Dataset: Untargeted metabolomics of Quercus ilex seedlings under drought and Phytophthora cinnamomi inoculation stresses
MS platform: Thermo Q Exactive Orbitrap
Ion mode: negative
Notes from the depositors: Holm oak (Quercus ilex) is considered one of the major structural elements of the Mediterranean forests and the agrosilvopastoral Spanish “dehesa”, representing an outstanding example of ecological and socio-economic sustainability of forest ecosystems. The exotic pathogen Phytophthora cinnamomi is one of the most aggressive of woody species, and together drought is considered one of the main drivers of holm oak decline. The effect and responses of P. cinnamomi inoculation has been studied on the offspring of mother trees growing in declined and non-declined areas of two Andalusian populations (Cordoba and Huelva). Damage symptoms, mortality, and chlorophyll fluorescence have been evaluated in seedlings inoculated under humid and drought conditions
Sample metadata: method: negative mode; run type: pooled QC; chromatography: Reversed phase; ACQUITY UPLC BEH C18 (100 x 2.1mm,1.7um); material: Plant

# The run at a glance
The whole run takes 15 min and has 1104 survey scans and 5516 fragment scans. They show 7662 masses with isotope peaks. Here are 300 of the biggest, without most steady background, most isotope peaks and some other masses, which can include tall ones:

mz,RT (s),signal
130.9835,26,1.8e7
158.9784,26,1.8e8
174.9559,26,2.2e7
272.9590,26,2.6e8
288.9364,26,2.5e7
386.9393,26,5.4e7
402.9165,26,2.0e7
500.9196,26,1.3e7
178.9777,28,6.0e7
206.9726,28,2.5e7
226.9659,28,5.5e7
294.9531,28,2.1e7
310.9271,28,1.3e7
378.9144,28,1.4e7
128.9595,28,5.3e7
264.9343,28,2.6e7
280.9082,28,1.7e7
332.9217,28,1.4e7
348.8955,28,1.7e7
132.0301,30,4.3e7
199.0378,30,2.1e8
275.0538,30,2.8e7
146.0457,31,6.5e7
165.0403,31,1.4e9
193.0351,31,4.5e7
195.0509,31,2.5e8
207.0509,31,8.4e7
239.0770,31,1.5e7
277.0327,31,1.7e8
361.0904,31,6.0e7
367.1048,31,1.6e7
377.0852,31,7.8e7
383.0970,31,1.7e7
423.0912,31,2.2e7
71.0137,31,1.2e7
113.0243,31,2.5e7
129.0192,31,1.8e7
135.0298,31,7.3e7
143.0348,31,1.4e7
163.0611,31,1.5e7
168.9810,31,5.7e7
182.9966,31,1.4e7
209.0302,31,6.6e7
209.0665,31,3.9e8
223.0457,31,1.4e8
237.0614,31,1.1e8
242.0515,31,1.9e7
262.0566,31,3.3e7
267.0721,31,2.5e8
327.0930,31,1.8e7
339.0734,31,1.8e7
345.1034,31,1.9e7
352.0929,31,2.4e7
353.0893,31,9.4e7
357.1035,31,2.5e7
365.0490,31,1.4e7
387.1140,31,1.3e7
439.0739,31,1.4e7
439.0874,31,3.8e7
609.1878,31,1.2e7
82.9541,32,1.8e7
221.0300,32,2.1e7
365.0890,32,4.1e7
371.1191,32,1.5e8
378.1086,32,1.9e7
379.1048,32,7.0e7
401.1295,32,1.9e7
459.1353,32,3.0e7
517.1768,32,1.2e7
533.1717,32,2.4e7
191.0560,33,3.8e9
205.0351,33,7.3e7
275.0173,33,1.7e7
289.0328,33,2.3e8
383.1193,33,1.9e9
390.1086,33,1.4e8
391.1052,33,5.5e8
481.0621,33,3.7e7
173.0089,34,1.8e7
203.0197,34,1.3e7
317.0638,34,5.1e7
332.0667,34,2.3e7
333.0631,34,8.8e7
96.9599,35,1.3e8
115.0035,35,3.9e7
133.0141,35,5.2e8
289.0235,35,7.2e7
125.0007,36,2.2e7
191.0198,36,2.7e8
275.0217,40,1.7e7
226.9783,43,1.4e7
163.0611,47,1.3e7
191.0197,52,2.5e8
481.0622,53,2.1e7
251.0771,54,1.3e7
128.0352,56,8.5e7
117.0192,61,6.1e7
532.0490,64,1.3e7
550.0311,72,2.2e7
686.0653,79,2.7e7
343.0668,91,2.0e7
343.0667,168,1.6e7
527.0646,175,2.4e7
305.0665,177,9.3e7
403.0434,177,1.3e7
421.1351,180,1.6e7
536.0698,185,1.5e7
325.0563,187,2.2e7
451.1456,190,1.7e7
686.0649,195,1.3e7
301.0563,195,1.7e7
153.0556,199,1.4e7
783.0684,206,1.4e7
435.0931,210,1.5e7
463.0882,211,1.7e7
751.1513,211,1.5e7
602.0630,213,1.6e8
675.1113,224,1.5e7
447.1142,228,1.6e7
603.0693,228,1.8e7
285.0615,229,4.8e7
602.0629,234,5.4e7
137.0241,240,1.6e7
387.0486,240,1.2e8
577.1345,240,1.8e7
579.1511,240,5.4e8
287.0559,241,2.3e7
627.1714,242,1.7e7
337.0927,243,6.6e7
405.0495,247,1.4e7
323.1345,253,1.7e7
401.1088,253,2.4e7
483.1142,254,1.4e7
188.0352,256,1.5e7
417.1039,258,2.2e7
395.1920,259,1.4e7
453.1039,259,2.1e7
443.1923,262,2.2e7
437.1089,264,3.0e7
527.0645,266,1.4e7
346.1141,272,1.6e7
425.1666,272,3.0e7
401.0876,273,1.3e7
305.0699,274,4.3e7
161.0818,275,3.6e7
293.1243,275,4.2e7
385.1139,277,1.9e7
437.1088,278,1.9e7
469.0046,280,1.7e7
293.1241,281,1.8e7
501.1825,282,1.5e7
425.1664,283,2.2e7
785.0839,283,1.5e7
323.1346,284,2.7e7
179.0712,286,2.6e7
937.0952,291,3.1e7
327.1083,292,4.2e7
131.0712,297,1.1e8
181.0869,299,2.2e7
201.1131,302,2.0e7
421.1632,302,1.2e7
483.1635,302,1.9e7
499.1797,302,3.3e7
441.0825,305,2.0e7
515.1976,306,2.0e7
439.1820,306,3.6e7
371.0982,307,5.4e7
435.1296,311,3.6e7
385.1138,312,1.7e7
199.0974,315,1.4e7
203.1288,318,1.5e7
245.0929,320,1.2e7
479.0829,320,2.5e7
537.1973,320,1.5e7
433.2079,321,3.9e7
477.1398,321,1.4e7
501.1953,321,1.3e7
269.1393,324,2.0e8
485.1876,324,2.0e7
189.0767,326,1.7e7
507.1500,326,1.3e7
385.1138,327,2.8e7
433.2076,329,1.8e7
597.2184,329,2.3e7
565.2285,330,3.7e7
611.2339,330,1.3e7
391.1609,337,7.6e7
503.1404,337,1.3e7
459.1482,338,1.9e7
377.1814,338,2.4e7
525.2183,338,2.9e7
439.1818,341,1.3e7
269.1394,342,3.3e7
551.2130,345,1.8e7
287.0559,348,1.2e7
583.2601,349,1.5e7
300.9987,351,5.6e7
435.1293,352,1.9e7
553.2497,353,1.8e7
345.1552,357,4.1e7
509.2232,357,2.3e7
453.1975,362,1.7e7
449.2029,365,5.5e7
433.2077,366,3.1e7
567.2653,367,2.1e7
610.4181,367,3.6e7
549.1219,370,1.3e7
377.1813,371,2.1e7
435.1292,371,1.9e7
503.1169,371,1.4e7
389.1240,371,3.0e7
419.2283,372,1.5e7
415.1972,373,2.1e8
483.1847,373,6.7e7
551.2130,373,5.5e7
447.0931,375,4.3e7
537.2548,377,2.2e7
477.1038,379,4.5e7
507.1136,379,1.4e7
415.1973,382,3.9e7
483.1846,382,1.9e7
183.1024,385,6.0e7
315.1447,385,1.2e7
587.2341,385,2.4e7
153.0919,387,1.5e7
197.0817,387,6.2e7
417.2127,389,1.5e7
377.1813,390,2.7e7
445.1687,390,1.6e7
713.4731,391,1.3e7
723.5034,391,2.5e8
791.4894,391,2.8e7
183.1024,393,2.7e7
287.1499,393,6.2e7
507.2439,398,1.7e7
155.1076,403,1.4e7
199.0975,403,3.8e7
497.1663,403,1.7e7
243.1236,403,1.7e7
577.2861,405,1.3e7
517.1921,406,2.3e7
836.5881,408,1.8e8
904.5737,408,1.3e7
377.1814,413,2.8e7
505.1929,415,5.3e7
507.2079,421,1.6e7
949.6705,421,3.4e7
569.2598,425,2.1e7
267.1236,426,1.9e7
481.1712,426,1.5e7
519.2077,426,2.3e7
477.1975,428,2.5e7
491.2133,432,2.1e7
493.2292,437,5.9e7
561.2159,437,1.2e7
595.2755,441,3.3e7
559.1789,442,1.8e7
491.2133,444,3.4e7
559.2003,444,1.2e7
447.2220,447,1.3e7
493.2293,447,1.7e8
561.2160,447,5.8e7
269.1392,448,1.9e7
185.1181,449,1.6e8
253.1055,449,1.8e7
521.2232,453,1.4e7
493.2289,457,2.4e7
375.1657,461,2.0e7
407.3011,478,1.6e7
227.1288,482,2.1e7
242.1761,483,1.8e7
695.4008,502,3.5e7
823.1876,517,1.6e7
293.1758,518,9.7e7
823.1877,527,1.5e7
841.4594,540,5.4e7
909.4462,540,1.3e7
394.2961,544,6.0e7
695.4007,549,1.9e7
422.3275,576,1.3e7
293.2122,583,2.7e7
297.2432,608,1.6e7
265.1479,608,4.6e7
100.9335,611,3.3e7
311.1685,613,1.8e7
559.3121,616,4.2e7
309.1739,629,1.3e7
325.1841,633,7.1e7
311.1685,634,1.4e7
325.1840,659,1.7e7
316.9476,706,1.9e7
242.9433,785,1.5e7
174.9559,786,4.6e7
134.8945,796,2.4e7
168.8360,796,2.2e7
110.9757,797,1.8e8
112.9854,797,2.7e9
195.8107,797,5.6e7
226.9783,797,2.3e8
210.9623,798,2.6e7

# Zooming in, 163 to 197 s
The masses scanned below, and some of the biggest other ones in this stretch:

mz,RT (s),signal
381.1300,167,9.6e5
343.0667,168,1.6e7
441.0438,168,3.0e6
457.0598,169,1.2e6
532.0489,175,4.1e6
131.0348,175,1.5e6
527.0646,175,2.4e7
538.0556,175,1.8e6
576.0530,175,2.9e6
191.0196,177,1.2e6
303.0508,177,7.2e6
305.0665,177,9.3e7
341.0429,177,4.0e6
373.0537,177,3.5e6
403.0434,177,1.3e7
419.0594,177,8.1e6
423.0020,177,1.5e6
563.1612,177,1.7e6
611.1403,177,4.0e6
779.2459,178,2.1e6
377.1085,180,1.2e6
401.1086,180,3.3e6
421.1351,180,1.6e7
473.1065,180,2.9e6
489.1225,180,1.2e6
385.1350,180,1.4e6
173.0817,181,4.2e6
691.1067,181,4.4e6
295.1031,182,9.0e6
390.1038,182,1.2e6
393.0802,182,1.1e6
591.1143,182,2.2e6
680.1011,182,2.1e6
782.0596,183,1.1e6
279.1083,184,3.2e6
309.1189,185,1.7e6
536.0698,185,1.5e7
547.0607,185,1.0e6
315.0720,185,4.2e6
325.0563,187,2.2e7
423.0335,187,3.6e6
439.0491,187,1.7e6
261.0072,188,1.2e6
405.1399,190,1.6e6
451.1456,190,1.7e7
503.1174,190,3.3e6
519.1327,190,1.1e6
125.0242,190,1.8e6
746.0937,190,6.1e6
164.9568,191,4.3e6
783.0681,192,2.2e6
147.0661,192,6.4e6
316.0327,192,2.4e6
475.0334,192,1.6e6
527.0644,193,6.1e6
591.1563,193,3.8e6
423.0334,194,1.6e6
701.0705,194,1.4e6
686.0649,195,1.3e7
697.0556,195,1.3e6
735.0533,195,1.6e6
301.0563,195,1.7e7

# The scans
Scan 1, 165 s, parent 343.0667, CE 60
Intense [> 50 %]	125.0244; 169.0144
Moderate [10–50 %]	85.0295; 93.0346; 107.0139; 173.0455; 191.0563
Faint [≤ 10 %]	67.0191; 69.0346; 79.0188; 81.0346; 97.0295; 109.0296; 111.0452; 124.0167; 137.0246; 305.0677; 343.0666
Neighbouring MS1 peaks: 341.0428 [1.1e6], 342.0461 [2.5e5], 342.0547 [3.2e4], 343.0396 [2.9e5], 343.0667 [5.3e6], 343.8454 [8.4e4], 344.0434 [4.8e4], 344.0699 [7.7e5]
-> Assigned product ions: 169.0144 C7H5O5-, 125.0244 C6H5O3-, 93.0346 C6H5O-. Composition C14H15O10-; not identified further. Likely class: Organooxygen compounds.

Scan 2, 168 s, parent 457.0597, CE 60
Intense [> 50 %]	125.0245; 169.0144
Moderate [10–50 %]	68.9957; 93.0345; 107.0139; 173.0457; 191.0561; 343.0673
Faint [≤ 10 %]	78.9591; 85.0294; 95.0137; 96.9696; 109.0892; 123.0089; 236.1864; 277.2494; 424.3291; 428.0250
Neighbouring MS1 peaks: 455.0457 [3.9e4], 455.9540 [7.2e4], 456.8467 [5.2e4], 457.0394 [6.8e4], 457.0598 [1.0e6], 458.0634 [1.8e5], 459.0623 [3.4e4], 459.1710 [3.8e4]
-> Composition C16H16F3O12-; not identified further. Likely class: Organooxygen compounds. Another ion of the same compound would help confirm this.

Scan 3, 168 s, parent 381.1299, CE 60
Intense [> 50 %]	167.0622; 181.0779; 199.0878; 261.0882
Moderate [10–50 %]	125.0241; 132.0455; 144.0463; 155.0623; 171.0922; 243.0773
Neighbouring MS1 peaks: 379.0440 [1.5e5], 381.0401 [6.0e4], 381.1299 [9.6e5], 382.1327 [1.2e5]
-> Assigned product ions: 261.0882 C13H13N2O4-, 199.0878 C12H11N2O-, 181.0779 C12H9N2-. Ion C17H21N2O8-, likely [M-H]- of C17H22N2O8; structure open.

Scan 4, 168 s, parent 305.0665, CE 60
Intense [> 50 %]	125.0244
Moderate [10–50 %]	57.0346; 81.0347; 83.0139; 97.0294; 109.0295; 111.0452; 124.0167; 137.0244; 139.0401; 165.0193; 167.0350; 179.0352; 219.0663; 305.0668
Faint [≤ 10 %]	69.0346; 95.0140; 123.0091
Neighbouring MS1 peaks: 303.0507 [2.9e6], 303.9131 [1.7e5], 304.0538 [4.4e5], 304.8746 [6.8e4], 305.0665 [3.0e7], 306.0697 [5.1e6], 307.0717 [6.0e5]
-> Fragment formulas: 139.0401 C7H7O3-, 137.0244 C7H5O3-, 125.0244 C6H5O3-, 109.0295 C6H5O2-. [M-H]-, C15H14O7, OC1Cc2c(O)cc(O)cc2OC1c1cc(O)c(O)c(O)c1, Epigallocatechin [level 2]. Compound class: Flavonoids.

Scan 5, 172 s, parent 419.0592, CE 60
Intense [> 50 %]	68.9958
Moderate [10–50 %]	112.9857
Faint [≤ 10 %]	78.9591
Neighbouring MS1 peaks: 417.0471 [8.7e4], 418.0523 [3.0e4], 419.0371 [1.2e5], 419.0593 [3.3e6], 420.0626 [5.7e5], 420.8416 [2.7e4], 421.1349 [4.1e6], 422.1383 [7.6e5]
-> Comes out with scan 4, and the two masses fit one molecule, C15H14O7, as [M-H]- there and [M+CF3COO]- here. That would make the ion C17H14F3O9-.

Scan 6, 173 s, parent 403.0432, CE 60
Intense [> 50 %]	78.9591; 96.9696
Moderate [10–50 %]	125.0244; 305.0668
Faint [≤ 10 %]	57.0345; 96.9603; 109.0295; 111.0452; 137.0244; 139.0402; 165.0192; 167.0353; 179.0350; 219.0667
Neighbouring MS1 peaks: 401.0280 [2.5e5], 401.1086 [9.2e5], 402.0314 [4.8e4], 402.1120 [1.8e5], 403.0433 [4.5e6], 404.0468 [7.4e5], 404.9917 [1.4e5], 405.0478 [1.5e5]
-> Neutral losses: H3PO4 to 305.0668. Ion C15H16O11P-, likely [M-H]- of C15H17O11P; structure open.

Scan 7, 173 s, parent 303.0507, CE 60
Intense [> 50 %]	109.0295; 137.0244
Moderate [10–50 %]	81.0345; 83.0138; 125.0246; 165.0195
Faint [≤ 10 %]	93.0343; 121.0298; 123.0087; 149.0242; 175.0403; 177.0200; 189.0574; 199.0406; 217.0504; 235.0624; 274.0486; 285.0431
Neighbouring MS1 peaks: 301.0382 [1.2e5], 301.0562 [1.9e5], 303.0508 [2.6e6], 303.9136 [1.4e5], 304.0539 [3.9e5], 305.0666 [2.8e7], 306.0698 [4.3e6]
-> Fragments: 137.0244 C7H5O3-, 109.0295 C6H5O2-. Ion C15H11O7-, likely [M-H]- of C15H12O7; structure open.
Ranked candidates for C15H12O7 [M-H]-: 5,7-dihydroxy-2-(3,4,5-trihydroxyphenyl)-4H-chromen-3-one, O=C1Cc2c(O)cc(O)cc2OC1c1cc(O)c(O)c(O)c1 (in silico), p=6%; 2-(3,4-dihydroxyphenyl)-2,5,7-trihydroxy-4H-chromen-3-one, O=C1Cc2c(O)cc(O)cc2OC1(O)c1ccc(O)c(O)c1, p=5%; other, p=89%

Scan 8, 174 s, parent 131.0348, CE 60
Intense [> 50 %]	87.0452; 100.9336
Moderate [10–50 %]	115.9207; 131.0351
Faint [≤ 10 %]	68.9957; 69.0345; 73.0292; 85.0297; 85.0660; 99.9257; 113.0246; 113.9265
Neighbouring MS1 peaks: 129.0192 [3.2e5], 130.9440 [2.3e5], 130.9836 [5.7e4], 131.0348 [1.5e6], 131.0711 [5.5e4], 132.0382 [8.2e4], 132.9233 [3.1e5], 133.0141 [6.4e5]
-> Fragment formulas: 113.0246 C5H5O3-, 87.0452 C4H7O2-, 73.0292 C3H5O2-. Composition C5H7O4-; not identified further.

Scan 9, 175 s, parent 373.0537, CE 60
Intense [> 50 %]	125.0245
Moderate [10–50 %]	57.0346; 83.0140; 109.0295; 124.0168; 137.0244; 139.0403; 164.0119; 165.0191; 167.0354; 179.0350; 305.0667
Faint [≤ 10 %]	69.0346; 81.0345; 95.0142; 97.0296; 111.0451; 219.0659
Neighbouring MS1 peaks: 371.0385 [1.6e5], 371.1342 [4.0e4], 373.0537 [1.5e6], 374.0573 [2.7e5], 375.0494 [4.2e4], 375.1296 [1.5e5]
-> Comes out with scan 4, and the two masses fit one molecule, C15H14O7, as [M-H]- there and [M-H+HCOONa]- here. The ion is then C16H14NaO9-.

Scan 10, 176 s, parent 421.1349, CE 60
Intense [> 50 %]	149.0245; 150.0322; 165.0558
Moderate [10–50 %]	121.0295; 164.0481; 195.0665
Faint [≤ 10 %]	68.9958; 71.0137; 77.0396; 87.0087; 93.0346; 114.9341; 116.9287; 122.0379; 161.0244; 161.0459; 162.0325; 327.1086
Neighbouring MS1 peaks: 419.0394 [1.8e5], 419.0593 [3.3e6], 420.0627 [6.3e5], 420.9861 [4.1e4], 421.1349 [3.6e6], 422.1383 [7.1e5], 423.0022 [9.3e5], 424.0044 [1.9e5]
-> Peaks explained: 165.0558 C9H9O3-, 149.0245 C8H5O3-. Composition C17H25O12-; not identified further.

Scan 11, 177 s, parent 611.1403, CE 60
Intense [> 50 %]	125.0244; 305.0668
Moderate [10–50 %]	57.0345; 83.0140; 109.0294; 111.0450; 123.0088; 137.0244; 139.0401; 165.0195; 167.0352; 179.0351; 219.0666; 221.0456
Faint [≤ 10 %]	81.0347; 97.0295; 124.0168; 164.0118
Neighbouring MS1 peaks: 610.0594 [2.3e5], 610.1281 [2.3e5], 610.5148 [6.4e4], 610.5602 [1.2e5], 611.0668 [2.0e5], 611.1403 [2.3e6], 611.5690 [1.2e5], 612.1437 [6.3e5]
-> Appears at about the same time as scan 4, and together they fit one molecule, C15H14O7, as [M-H]- there and [2M-H]- here. The ion is then C30H27O14-.

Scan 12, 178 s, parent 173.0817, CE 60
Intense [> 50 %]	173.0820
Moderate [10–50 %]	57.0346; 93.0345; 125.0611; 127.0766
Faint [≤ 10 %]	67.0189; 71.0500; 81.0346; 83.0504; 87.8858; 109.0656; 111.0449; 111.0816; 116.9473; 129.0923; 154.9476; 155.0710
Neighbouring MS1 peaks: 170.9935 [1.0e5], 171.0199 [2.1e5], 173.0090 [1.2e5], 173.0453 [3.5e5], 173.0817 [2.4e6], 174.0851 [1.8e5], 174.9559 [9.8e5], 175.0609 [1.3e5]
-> Composition C8H13O4-; not identified further.

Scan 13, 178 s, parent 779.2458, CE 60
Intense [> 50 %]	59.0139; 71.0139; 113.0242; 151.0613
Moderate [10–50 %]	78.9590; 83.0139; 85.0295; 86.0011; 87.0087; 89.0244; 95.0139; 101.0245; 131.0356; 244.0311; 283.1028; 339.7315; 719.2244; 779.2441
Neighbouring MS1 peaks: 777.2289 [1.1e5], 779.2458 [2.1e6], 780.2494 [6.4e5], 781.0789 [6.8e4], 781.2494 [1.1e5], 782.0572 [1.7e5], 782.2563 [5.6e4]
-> Neutral losses: C2H4O2 to 719.2244. Fragments: 151.0613 C5H11O5-, 71.0139 C3H3O2-, 59.0139 C2H3O2-. Ion formula probably C29H47O24-.

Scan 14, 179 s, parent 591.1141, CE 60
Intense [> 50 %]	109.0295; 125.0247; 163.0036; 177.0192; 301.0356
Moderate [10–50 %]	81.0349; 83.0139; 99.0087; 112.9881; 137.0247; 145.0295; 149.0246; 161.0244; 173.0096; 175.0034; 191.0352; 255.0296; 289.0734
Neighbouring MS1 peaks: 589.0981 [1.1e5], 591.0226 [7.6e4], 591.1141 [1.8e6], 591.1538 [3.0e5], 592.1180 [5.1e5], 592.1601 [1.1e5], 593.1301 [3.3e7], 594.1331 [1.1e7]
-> Fragments: 301.0356 C15H9O7-, 125.0247 C6H5O3-, 109.0295 C6H5O2-. Ion formula probably C30H23O13-.

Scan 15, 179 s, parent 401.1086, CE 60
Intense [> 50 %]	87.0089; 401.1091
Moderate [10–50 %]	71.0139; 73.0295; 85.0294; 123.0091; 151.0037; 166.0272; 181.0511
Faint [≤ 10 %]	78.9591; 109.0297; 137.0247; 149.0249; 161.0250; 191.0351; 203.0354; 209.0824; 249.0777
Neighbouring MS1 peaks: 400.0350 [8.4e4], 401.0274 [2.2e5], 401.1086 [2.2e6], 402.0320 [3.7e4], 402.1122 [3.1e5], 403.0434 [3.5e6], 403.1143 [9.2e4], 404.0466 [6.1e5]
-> Assigned ions: 209.0824 C11H13O4-, 181.0511 C9H9O4-, 87.0089 C3H3O3-, 85.0294 C4H5O2-, 73.0295 C3H5O2-, 71.0139 C3H3O2-. Ion formula probably C17H21O11-.
Ranked candidates for C17H22O11 [M-H]-: COc1cc(C2OC3OC(C(=O)O)C(O)C(O)C3OC2CO)cc(OC)c1O (in silico), p=6%; COc1cc(C2OC3C(OC2CO)OC(C(=O)O)C(O)C3O)cc(OC)c1O (in silico), p=5%; other, p=89%

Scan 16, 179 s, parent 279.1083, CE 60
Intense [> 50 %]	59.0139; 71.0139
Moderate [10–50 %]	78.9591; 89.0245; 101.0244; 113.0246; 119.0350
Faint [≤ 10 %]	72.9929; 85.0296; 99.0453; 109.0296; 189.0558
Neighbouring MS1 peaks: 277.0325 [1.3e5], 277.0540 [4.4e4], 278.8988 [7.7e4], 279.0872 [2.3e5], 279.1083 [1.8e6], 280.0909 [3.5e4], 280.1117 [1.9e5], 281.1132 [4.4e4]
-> Assigned ions: 101.0244 C4H5O3-, 89.0245 C3H5O3-, 71.0139 C3H3O2-, 59.0139 C2H3O2-. Composition C11H19O8-; not identified further.

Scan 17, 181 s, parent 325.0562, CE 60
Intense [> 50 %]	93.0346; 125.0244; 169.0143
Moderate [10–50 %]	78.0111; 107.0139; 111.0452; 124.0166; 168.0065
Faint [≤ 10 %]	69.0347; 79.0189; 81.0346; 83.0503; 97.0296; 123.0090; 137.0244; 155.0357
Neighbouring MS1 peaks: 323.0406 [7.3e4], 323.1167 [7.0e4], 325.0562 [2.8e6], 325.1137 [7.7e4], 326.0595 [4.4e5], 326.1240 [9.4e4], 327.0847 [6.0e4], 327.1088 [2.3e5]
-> Fragments: 169.0143 C7H5O5-, 125.0244 C6H5O3-, 93.0346 C6H5O-. Ion C14H13O9-, likely [M-H]- of C14H14O9; structure open. Likely class: Benzene and substituted derivatives.
Ranked candidates for C14H14O9 [M-H]-: 5-Galloylshikimic acid, O=C(O)C1=CC(O)C(O)C(OC(=O)c2cc(O)c(O)c(O)c2)C1, p=21%; O=C(O)C1=CC(O)C(OC(=O)c2cc(O)c(O)c(O)c2)C(O)C1, p=7%; other, p=72%

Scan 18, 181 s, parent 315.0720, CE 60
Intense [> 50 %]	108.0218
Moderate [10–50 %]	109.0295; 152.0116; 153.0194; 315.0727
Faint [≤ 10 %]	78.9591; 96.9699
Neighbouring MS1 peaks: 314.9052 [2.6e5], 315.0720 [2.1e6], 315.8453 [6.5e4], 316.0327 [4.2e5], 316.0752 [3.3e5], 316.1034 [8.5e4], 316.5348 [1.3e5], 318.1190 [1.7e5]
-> Fragment formulas: 153.0194 C7H5O4-, 109.0295 C6H5O2-. Ion C13H15O9-, likely [M-H]- of C13H16O9; structure open. Likely class: Organooxygen compounds.
Ranked candidates for C13H16O9 [M-H]-: gentisic acid 5-O-beta-glucoside, O=C(O)c1cc(OC2OC(CO)C(O)C(O)C2O)ccc1O, p=15%; Protocatechuic acid 4-O-beta-glucoside, O=C(O)c1ccc(OC2OC(CO)C(O)C(O)C2O)c(O)c1, p=4%; 2,3-dihydroxybenzoic acid 3-O-glucoside, O=C(O)c1cccc(OC2OC(CO)C(O)C(O)C2O)c1O, p=3%; 2,5-dihydroxybenzoic acid 2-O-glucoside, O=C(O)c1cc(O)ccc1OC1OC(CO)C(O)C(O)C1O, p=3%; other, p=75%

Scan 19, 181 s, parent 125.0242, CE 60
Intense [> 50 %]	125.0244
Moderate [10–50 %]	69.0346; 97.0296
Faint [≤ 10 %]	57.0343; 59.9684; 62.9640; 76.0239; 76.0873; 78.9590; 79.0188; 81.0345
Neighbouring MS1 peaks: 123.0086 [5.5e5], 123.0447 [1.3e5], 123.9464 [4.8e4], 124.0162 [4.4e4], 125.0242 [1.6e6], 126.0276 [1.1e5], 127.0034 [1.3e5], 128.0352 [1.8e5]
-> Composition C6H5O3-; not identified further. Likely class: Phenols. May be an in-source fragment.

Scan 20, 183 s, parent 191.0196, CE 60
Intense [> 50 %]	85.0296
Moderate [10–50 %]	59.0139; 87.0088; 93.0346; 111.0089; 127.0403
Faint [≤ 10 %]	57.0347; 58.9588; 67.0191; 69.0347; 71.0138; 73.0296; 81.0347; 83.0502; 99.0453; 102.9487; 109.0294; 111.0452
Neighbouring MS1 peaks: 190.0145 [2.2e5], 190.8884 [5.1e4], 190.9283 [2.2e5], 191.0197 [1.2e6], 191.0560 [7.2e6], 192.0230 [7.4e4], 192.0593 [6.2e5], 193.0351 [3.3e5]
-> Assigned product ions: 87.0088 C3H3O3-, 85.0296 C4H5O2-. Best structure, with high confidence: Citric acid, O=C(O)CC(O)(CC(=O)O)C(=O)O (C6H8O7, [M-H]-). Likely class: Carboxylic acids and derivatives.
Ranked candidates for C6H8O7 [M-H]-: Citric acid, O=C(O)CC(O)(CC(=O)O)C(=O)O, p=92%; other, p=8%

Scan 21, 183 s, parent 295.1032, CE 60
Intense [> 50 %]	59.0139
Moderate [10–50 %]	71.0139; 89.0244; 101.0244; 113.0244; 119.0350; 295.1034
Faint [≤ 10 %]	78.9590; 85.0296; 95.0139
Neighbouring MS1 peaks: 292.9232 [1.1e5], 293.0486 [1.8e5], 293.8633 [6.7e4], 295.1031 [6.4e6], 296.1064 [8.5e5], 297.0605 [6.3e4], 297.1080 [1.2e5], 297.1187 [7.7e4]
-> Assigned ions: 71.0139 C3H3O2-, 59.0139 C2H3O2-. Ion C11H19O9-, likely [M-H]- of C11H20O9; structure open.

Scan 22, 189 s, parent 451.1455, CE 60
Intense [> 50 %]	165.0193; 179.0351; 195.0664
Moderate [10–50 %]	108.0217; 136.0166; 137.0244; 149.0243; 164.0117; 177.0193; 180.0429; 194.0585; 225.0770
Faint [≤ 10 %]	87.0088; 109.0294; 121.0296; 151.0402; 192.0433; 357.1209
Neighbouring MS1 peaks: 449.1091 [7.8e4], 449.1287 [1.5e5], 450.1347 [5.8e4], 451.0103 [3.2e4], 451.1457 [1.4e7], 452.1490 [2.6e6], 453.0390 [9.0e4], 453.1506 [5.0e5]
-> Peaks explained: 195.0664 C10H11O4-, 179.0351 C9H7O4-. Composition C18H27O13-; not identified further.

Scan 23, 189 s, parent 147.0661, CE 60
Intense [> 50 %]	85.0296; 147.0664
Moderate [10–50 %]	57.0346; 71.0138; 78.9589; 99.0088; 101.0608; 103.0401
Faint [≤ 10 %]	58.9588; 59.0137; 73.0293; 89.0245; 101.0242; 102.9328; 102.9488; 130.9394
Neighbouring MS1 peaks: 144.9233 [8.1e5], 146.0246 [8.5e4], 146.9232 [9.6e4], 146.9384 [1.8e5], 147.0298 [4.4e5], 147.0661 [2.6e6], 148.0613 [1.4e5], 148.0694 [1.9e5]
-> Fragment formulas: 103.0401 C4H7O3-, 85.0296 C4H5O2-, 71.0138 C3H3O2-. Composition C6H11O4-; not identified further.

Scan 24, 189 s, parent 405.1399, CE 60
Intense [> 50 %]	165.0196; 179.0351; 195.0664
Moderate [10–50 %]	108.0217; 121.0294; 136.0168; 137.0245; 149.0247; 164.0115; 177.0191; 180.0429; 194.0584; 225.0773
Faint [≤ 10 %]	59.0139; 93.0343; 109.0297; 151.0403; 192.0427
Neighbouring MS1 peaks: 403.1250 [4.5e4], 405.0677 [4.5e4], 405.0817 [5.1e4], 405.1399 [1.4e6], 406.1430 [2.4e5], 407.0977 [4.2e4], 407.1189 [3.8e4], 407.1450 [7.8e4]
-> Appears at about the same time as scan 22, and together they fit one molecule, C17H26O11, as [M+HCOO]- there and [M-H]- here. Neutral losses: C6H12O6 to 225.0773. Assigned ions: 195.0664 C10H11O4-, 179.0351 C9H7O4-. [M-H]- of C17H26O11; a weak lead is COc1cc(C(O)C(O)CO)cc(OC)c1OC1OC(CO)C(O)C(O)C1O or something close to it.
Ranked candidates for C17H26O11 [M-H]-: COc1cc(C(O)C(O)CO)cc(OC)c1OC1OC(CO)C(O)C(O)C1O, p=21%; COc1cc(C(O)C(CO)OC2OC(CO)C(O)C(O)C2O)cc(OC)c1O, p=4%; other, p=75%

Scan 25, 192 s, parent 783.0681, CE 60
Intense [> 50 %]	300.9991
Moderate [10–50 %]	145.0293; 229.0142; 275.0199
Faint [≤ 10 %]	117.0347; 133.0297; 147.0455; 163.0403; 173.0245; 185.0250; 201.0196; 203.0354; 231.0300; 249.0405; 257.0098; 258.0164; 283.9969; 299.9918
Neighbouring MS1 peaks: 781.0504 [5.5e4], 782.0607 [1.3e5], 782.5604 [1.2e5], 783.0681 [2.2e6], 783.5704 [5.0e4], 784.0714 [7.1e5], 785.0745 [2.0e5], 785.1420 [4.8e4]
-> Assigned product ions: 275.0199 C13H7O7-, 145.0293 C9H5O2-. [M-H]- of C34H24O22; a weak lead is O=C1OC2C(O)OC3COC(=O)c4cc(O)c(O)c(O)c4-c4c(cc(O)c(O)c4O)C(=O)OC3C2OC(=O)c2cc(O)c(O)c(O)c2-c2cc1c(O)c(O)c2O or something close to it. Likely class: Tannins.

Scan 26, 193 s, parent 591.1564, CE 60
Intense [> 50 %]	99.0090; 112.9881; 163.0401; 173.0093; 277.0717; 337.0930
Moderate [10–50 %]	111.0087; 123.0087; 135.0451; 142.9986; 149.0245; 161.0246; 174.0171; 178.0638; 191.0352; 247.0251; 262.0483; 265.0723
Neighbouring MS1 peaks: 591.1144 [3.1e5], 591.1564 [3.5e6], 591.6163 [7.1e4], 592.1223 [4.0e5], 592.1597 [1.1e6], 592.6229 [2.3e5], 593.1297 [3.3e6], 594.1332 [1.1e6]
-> Fragments: 337.0930 C16H17O8-, 277.0717 C14H13O6-, 173.0093 C6H5O6-, 163.0401 C9H7O3-, 112.9881 C4HO4-, 99.0090 C4H3O3-. Ion formula probably C24H31O17-.

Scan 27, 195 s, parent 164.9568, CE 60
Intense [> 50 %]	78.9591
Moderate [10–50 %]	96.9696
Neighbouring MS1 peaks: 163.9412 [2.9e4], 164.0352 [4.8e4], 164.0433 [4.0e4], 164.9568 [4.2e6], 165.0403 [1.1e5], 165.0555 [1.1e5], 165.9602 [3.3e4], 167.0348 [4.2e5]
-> [M+Na-2H]- of CH5O6P; a weak lead is dihydroxymethyl dihydrogen phosphate, O=P(O)(O)OC(O)O or something close to it. Another ion of the same compound would help confirm this.

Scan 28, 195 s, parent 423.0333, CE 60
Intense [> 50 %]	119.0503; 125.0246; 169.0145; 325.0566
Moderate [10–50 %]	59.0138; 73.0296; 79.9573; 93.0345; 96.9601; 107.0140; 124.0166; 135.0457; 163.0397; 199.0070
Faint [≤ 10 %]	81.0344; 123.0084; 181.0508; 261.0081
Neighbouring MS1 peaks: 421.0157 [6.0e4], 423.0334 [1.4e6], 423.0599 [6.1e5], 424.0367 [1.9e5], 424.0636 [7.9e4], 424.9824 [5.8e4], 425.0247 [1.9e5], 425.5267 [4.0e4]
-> Neutral losses: H3PO4 to 325.0566. Ion C14H16O13P-, likely [M-H]- of C14H17O13P; structure open. This scan alone may not settle the call.

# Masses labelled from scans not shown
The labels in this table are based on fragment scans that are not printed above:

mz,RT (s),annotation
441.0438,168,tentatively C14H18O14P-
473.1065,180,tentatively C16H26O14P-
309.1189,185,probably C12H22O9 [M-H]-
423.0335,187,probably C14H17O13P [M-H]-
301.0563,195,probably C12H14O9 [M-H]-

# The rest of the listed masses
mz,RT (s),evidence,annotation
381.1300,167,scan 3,probably C17H22N2O8 [M-H]-
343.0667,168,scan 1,C14H15O10-
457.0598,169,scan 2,probably C16H16F3O12-
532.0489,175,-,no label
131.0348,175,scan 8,C5H7O4-
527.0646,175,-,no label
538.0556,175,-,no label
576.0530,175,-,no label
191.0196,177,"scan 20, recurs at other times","Citric acid, C6H8O7 [M-H]- (perhaps background, or a peak's tail)"
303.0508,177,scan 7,probably C15H12O7 [M-H]-
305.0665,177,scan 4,"putatively Epigallocatechin, C15H14O7 [M-H]-"
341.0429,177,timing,probably [M+Cl]- of the molecule that gives 305.0665 (putatively Epigallocatechin)
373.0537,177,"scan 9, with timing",probably [M-H+HCOONa]- of the molecule that gives 305.0665 (putatively Epigallocatechin)
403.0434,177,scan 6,probably C15H17O11P [M-H]-
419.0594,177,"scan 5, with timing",probably [M+CF3COO]- of the molecule that gives 305.0665 (putatively Epigallocatechin)
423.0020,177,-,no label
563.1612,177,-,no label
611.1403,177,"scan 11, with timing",probably [2M-H]- of the molecule that gives 305.0665 (putatively Epigallocatechin)
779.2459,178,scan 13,tentatively C29H47O24-
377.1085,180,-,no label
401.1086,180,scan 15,tentatively C17H21O11-
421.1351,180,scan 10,C17H25O12-
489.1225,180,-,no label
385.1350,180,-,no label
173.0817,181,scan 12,C8H13O4-
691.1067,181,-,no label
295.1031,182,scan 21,probably C11H20O9 [M-H]-
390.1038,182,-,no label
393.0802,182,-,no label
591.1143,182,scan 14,tentatively C30H23O13-
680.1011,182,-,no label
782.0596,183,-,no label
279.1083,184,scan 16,C11H19O8-
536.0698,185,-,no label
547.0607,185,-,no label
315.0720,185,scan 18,probably C13H16O9 [M-H]-
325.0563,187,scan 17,probably C14H14O9 [M-H]-
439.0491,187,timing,probably [M+CF3COO]- of the molecule that gives 325.0563 (C14H14O9)
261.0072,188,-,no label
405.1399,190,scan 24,"tentatively COc1cc(C(O)C(O)CO)cc(OC)c1OC1OC(CO)C(O)C(O)C1O or an isomer, C17H26O11 [M-H]-"
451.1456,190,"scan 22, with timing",probably [M+HCOO]- of the molecule that gives 405.1399 (C17H26O11)
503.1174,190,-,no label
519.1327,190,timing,probably [M+CF3COO]- of the molecule that gives 405.1399 (C17H26O11)
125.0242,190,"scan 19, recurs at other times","C6H5O3- (perhaps background, or a peak's tail)"
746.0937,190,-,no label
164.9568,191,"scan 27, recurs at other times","tentatively dihydroxymethyl dihydrogen phosphate or an isomer, CH5O6P [M+Na-2H]- (perhaps background, or a peak's tail)"
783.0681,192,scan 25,"tentatively O=C1OC2C(O)OC3COC(=O)c4cc(O)c(O)c(O)c4-c4c(cc(O)c(O)c4O)C(=O)OC3C2OC(=O)c2cc(O)c(O)c(O)c2-c2cc1c(O)c(O)c2O or an isomer, C34H24O22 [M-H]-"
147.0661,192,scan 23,C6H11O4-
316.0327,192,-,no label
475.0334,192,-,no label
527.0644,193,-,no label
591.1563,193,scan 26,tentatively C24H31O17-
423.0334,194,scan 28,probably C14H17O13P [M-H]-
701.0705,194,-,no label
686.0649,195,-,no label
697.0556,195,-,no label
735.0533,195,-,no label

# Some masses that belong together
- At 177 s, 5 masses probably come from one molecule, putatively Epigallocatechin (C15H14O7): 305.0665 [M-H]-, 341.0429 [M+Cl]-, 373.0537 [M-H+HCOONa]-, 419.0594 [M+CF3COO]- and 611.1403 [2M-H]-.
- At 187 s, 2 masses probably come from one molecule, C14H14O9: 325.0563 [M-H]- and 439.0491 [M+CF3COO]-.
- At 190 s, 3 masses probably come from one molecule, tentatively COc1cc(C(O)C(O)CO)cc(OC)c1OC1OC(CO)C(O)C(O)C1O or an isomer (C17H26O11): 405.1399 [M-H]-, 451.1456 [M+HCOO]- and 519.1327 [M+CF3COO]-.